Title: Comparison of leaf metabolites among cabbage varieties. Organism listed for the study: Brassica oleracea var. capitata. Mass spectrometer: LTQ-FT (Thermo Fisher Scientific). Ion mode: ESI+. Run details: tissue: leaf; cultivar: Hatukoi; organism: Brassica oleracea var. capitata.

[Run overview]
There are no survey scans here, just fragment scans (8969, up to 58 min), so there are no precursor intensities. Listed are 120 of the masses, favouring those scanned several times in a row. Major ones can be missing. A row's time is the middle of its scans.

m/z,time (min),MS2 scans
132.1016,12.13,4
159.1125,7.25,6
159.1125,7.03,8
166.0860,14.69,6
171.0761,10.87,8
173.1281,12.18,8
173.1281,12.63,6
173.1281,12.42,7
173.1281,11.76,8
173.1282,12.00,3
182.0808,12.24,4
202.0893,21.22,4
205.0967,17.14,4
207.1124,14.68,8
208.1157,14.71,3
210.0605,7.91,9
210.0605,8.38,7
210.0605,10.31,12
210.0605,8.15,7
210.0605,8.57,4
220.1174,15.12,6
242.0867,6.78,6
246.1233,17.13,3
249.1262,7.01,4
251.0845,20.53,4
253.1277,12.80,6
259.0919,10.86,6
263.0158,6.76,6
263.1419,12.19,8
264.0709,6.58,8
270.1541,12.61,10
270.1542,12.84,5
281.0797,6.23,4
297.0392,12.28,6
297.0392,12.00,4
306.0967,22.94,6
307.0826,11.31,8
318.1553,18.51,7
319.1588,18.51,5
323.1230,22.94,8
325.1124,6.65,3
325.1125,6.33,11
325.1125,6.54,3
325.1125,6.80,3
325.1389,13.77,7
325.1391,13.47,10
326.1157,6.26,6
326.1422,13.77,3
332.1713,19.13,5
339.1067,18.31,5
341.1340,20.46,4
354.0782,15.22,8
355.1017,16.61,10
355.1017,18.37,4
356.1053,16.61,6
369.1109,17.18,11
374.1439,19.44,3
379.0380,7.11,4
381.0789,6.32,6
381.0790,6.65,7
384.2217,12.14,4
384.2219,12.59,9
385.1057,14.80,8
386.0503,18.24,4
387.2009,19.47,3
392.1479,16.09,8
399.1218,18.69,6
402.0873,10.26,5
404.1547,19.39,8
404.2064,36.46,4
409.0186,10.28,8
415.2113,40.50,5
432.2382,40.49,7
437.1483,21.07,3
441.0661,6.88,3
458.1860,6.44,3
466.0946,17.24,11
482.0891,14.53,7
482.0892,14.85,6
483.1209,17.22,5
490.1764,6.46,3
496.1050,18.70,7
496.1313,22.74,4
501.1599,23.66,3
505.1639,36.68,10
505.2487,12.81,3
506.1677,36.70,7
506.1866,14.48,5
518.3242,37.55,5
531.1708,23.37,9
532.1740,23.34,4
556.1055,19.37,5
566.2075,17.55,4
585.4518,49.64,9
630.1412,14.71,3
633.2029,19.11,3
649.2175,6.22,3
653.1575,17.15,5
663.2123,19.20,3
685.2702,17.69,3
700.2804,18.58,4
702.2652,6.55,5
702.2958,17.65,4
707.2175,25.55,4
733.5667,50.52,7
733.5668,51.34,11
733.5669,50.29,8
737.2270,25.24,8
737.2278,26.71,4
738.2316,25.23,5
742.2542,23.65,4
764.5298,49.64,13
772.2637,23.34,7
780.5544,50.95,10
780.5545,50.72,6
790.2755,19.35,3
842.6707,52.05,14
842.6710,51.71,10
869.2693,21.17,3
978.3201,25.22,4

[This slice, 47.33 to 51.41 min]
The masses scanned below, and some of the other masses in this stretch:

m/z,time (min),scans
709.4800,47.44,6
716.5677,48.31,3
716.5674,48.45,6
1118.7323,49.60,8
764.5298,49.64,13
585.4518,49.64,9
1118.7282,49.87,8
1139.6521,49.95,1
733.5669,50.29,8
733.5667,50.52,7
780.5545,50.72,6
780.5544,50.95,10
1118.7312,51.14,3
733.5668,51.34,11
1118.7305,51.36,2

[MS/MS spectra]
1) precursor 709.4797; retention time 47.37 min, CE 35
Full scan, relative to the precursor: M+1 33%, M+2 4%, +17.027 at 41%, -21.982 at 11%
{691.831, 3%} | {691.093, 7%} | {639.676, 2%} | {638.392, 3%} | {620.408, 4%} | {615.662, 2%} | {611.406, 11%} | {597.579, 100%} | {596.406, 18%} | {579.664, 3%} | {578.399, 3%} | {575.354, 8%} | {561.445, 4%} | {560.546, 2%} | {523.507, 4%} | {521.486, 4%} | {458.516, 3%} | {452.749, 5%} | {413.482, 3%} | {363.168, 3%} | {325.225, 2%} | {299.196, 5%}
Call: Best ion formula, uncertain: C40H70O8P+. This scan alone may not settle the call. Some main peaks are unassigned, so the spectrum may be mixed.

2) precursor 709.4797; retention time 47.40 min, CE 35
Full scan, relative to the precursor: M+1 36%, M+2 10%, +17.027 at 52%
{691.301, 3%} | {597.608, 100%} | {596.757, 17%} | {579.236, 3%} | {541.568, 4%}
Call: Best ion formula, uncertain: C40H70O8P+. This scan alone may not settle the call. Some main peaks are unassigned, so the spectrum may be mixed.

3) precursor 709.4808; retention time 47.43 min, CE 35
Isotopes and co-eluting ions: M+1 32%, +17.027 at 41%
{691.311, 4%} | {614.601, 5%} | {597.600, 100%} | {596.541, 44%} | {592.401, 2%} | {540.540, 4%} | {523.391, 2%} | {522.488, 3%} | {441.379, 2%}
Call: Best ion formula, uncertain: C40H70O8P+. This scan alone may not settle the call. Some main peaks are unassigned, so the spectrum may be mixed.

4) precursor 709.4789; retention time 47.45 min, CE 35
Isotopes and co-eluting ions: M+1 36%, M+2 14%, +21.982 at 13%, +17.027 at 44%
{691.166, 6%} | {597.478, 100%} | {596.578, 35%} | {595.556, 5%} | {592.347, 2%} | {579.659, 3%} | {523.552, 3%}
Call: Best ion formula, uncertain: C40H70O8P+. This scan alone may not settle the call.
Structure candidates for C40H69O8P [M+H]+, most likely first:
11% CCC=CCC=CCC=CCC=CCCCCCCCCC(=O)OC(COC(=O)CCCCCCCC=CCCCC)COP(=O)(O)OC
6% CCC=CCC=CCC=CCCCCCCCCCC(=O)OC(COC(=O)CCCCCCCC=CCC=CCCC)COP(=O)(O)OC
5% CCC=CCC=CCC=CCCCCCC(=O)OC(COC(=O)CCCCCCCCCC=CCC=CCCCCC)COP(=O)(O)OC
5% CCC=CCC=CCC=CCCCCCCCC(=O)OC(COC(=O)CCCCCCCC=CCC=CCCCCC)COP(=O)(O)OC
4% CCC=CCC=CCC=CCC=CCCCCCCC(=O)OC(COC(=O)CCCCCCCC=CCCCCCC)COP(=O)(O)OC
69% something else

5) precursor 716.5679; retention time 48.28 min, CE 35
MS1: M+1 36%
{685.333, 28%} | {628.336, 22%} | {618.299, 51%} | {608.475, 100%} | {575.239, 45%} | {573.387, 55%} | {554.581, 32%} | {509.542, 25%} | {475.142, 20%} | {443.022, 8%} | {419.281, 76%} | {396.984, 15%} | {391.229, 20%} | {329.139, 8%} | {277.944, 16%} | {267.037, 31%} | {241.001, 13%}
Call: Best ion formula, uncertain: C40H78NO9+. This scan alone may not settle the call. Some main peaks are unassigned, so the spectrum may be mixed.

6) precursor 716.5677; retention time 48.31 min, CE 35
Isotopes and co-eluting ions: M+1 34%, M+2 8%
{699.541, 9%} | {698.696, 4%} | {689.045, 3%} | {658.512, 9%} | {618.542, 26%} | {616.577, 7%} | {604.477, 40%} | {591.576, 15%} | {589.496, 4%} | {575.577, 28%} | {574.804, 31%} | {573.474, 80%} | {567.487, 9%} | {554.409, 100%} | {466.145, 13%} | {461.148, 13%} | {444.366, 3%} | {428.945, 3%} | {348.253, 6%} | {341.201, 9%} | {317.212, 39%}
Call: Best ion formula, uncertain: C40H78NO9+. This scan alone may not settle the call.
Assigned peaks:
317.212: C20H29O3+
348.253: C21H34NO3+
573.474: C33H65O7+
575.577: C39H75O2+
591.576: C39H75O3+
604.477: C33H66NO8+
618.542: C39H72NO4+
699.541: C40H75O9+ (NH3 lost)

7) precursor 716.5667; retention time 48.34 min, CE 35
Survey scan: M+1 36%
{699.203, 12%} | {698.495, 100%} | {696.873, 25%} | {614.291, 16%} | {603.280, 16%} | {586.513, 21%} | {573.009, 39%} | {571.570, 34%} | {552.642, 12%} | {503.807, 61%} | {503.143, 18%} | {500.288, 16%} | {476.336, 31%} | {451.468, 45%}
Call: Best ion formula, uncertain: C40H78NO9+. This scan alone may not settle the call. Some main peaks are unassigned, so the spectrum may be mixed.

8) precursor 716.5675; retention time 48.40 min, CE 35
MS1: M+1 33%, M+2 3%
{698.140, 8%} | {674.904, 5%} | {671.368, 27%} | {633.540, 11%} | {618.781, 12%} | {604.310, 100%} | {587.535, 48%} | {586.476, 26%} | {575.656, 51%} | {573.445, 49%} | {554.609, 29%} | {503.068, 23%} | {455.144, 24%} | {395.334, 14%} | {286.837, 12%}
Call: Best ion formula, uncertain: C40H78NO9+. This scan alone may not settle the call. Some main peaks are unassigned, so the spectrum may be mixed.

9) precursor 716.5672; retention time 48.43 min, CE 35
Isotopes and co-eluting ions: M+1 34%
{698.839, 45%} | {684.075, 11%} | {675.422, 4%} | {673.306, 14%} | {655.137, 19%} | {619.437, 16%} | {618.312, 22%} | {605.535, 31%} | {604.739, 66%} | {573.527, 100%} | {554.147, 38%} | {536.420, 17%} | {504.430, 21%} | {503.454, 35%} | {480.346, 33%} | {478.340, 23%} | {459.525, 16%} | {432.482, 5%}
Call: Best ion formula, uncertain: C40H78NO9+. This scan alone may not settle the call. Some main peaks are unassigned, so the spectrum may be mixed.

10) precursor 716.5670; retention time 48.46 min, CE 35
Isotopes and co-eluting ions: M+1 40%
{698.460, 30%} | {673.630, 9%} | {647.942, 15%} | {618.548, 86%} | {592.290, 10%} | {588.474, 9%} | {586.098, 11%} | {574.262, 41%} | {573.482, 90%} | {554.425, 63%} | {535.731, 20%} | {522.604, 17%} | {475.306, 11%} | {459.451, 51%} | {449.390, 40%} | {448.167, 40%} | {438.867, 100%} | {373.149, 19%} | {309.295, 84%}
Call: Best ion formula, uncertain: C40H78NO9+. This scan alone may not settle the call. Some main peaks are unassigned, so the spectrum may be mixed.

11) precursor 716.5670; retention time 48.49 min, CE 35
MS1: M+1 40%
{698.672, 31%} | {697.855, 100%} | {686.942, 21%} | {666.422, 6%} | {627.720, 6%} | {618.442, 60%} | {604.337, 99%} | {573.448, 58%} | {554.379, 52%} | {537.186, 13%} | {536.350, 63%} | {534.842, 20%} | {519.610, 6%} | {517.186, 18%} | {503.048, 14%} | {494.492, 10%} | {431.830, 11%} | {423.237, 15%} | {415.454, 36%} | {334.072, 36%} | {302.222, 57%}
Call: Best ion formula, uncertain: C40H78NO9+. This scan alone may not settle the call. Some main peaks are unassigned, so the spectrum may be mixed.

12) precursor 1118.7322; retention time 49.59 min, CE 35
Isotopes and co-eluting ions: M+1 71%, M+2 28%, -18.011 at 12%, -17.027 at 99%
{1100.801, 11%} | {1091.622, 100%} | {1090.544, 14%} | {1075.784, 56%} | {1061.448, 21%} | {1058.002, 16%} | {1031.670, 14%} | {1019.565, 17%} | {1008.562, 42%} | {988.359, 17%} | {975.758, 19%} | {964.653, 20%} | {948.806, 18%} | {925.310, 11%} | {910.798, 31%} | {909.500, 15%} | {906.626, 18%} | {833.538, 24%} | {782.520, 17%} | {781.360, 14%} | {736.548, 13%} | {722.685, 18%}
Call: Best ion formula, uncertain: C60H96N9O11+. This ion alone may not settle the call. Some main peaks are unassigned, so the spectrum may be mixed.

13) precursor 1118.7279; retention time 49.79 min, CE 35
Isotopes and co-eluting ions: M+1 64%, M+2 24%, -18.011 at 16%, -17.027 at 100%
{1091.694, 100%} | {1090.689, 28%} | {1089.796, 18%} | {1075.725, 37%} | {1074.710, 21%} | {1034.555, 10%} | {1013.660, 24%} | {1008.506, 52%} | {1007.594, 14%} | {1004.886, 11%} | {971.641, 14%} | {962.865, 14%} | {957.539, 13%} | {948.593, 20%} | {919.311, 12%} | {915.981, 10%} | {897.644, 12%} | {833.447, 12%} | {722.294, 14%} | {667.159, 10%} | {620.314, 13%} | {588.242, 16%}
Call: Best ion formula, uncertain: C60H96N9O11+. This ion alone may not settle the call.
Assigned peaks:
722.294: C33H40N9O10+
833.447: C44H61N6O10+
1075.725: C59H95N8O10+ (HNCO lost)
1090.689: C58H92N9O11+ (C2H4 lost)

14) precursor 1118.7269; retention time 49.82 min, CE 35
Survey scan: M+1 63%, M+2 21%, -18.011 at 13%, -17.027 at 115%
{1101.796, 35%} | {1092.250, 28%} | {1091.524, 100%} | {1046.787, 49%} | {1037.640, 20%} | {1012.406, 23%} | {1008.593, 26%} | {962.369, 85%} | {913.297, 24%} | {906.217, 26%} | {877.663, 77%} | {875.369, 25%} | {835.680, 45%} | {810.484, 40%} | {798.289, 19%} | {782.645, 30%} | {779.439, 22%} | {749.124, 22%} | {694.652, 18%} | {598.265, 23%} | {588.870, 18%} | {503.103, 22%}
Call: Best ion formula, uncertain: C60H96N9O11+. This ion alone may not settle the call. Some main peaks are unassigned, so the spectrum may be mixed.

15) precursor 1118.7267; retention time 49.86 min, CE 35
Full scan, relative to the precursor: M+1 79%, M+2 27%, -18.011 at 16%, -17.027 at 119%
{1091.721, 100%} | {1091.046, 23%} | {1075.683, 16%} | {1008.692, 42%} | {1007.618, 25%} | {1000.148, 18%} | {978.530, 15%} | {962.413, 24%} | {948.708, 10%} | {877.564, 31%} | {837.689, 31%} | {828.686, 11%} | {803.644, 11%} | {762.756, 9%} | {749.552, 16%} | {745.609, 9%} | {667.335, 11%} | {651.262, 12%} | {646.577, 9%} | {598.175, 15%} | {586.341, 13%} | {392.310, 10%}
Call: Best ion formula, uncertain: C60H96N9O11+. This ion alone may not settle the call.
Assigned peaks:
651.262: C33H39N4O10+
1075.683: C58H91N8O11+ (C2H5N lost)
1091.721: C59H95N8O11+ (HCN lost)

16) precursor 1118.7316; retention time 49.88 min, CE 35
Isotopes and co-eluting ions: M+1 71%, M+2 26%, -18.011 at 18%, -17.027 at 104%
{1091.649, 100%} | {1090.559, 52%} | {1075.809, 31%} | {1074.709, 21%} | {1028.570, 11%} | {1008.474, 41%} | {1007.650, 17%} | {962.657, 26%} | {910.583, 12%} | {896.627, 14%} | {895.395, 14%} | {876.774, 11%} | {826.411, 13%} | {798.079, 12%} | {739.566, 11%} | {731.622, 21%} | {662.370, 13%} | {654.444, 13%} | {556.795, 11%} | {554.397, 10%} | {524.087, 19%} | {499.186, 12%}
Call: Best ion formula, uncertain: C60H96N9O11+. This ion alone may not settle the call. Some main peaks are unassigned, so the spectrum may be mixed.

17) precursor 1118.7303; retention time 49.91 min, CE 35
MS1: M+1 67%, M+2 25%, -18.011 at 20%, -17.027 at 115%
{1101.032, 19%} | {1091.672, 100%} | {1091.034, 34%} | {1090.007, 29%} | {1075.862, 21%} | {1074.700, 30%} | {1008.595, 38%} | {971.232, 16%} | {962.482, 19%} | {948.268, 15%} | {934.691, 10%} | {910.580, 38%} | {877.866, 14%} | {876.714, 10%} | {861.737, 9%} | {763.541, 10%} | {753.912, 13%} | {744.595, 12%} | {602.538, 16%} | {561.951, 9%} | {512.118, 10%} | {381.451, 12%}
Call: Best ion formula, uncertain: C60H96N9O11+. This ion alone may not settle the call. Some main peaks are unassigned, so the spectrum may be mixed.

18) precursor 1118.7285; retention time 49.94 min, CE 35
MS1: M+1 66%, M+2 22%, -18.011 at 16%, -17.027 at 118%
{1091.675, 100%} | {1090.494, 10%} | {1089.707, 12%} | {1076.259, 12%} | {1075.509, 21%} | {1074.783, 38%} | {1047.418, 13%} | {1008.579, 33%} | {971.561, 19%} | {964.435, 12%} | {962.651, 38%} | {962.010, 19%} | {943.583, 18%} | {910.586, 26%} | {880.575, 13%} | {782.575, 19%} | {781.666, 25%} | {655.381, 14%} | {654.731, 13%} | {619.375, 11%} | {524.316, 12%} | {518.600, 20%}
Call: Best ion formula, uncertain: C60H96N9O11+. This ion alone may not settle the call. Some main peaks are unassigned, so the spectrum may be mixed.

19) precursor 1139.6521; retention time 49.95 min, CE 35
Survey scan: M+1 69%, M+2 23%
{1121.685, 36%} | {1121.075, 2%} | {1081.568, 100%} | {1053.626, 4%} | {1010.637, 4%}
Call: [M+K]+ of C60H92N8O11; a weak lead is Aureobasidin A, CCC(C)C1NC(=O)C2CCCN2C(=O)C(Cc2ccccc2)N(C)C(=O)C(Cc2ccccc2)NC(=O)C(C(C)C)N(C)C(=O)C(C(C)CC)OC(=O)C(C(C)(C)O)N(C)C(=O)C(CC(C)C)NC(=O)C(C(C)C)N(C)C1=O or something close to it. This ion alone may not settle the call.
Assigned peaks:
1081.568: C56H82KN8O11+ (C4H10 lost)

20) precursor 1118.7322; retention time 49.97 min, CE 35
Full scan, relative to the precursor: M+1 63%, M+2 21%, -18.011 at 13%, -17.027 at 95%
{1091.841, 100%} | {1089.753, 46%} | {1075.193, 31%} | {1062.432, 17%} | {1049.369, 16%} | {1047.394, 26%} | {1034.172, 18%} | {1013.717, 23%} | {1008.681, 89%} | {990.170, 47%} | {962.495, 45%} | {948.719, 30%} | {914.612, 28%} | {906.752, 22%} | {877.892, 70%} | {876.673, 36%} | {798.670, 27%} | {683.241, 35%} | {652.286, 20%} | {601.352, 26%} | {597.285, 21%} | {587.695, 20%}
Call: Best ion formula, uncertain: C60H96N9O11+. This ion alone may not settle the call. Some main peaks are unassigned, so the spectrum may be mixed.

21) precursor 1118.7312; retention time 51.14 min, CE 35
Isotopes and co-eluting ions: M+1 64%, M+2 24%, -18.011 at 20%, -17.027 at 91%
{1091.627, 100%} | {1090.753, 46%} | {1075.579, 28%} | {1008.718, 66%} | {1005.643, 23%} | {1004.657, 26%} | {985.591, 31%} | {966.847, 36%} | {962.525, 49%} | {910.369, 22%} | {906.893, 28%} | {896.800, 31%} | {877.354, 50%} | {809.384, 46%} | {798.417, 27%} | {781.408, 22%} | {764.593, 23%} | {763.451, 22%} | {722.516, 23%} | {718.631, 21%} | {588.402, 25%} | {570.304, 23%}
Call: Best ion formula, uncertain: C60H96N9O11+. This ion alone may not settle the call. Some main peaks are unassigned, so the spectrum may be mixed.

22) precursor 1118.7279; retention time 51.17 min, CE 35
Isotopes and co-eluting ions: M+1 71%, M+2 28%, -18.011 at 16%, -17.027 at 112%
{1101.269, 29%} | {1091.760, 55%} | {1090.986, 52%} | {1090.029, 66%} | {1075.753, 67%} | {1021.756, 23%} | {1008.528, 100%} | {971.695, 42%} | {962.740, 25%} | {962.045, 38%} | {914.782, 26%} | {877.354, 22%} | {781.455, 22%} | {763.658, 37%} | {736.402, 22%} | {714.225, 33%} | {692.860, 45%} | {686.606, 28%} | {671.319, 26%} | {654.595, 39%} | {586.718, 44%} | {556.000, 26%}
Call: Best ion formula, uncertain: C60H96N9O11+. This ion alone may not settle the call. Some main peaks are unassigned, so the spectrum may be mixed.

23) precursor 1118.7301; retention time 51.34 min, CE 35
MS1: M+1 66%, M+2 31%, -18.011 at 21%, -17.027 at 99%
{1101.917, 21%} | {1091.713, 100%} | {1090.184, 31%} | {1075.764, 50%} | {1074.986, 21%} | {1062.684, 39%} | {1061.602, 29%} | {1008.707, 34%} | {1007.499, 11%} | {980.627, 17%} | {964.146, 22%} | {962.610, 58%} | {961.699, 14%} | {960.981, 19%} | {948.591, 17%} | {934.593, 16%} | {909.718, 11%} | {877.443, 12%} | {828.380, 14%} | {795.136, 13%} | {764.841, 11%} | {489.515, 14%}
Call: Best ion formula, uncertain: C60H96N9O11+. This ion alone may not settle the call.
Assigned peaks:
489.515: C33H65N2+
877.443: C44H61N8O11+
1091.713: C59H95N8O11+ (HCN lost)

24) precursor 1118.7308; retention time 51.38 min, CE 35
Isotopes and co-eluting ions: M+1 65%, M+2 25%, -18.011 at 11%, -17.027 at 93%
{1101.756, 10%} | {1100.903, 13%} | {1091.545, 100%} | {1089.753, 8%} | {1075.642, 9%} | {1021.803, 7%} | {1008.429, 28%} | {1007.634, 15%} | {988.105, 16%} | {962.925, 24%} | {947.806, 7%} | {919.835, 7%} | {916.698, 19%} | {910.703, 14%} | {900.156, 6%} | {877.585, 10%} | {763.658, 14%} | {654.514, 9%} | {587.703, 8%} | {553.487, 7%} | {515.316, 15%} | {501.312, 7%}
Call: Best ion formula, uncertain: C60H96N9O11+. This ion alone may not settle the call. Some main peaks are unassigned, so the spectrum may be mixed.

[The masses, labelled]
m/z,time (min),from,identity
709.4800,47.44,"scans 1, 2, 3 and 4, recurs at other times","tentatively C40H70O8P+ (the spectrum may be mixed) (perhaps background, or a peak's tail)"
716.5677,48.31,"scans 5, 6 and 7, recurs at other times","tentatively C40H78NO9+ (the spectrum may be mixed) (perhaps background, or a peak's tail)"
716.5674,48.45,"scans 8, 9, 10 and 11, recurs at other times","tentatively C40H78NO9+ (the spectrum may be mixed) (perhaps background, or a peak's tail)"
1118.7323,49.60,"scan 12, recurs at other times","tentatively C60H96N9O11+ (the spectrum may be mixed) (perhaps background, or a peak's tail)"
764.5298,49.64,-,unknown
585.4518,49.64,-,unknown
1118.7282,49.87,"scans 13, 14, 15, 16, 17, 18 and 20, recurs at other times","tentatively C60H96N9O11+ (perhaps background, or a peak's tail)"
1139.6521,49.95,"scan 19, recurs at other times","tentatively Aureobasidin A or an isomer, C60H92N8O11 [M+K]+ (perhaps background, or a peak's tail)"
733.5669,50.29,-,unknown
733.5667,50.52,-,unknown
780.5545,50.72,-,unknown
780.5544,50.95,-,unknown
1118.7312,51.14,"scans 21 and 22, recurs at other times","tentatively C60H96N9O11+ (the spectrum may be mixed) (perhaps background, or a peak's tail)"
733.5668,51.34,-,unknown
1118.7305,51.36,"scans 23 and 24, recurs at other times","tentatively C60H96N9O11+ (perhaps background, or a peak's tail)"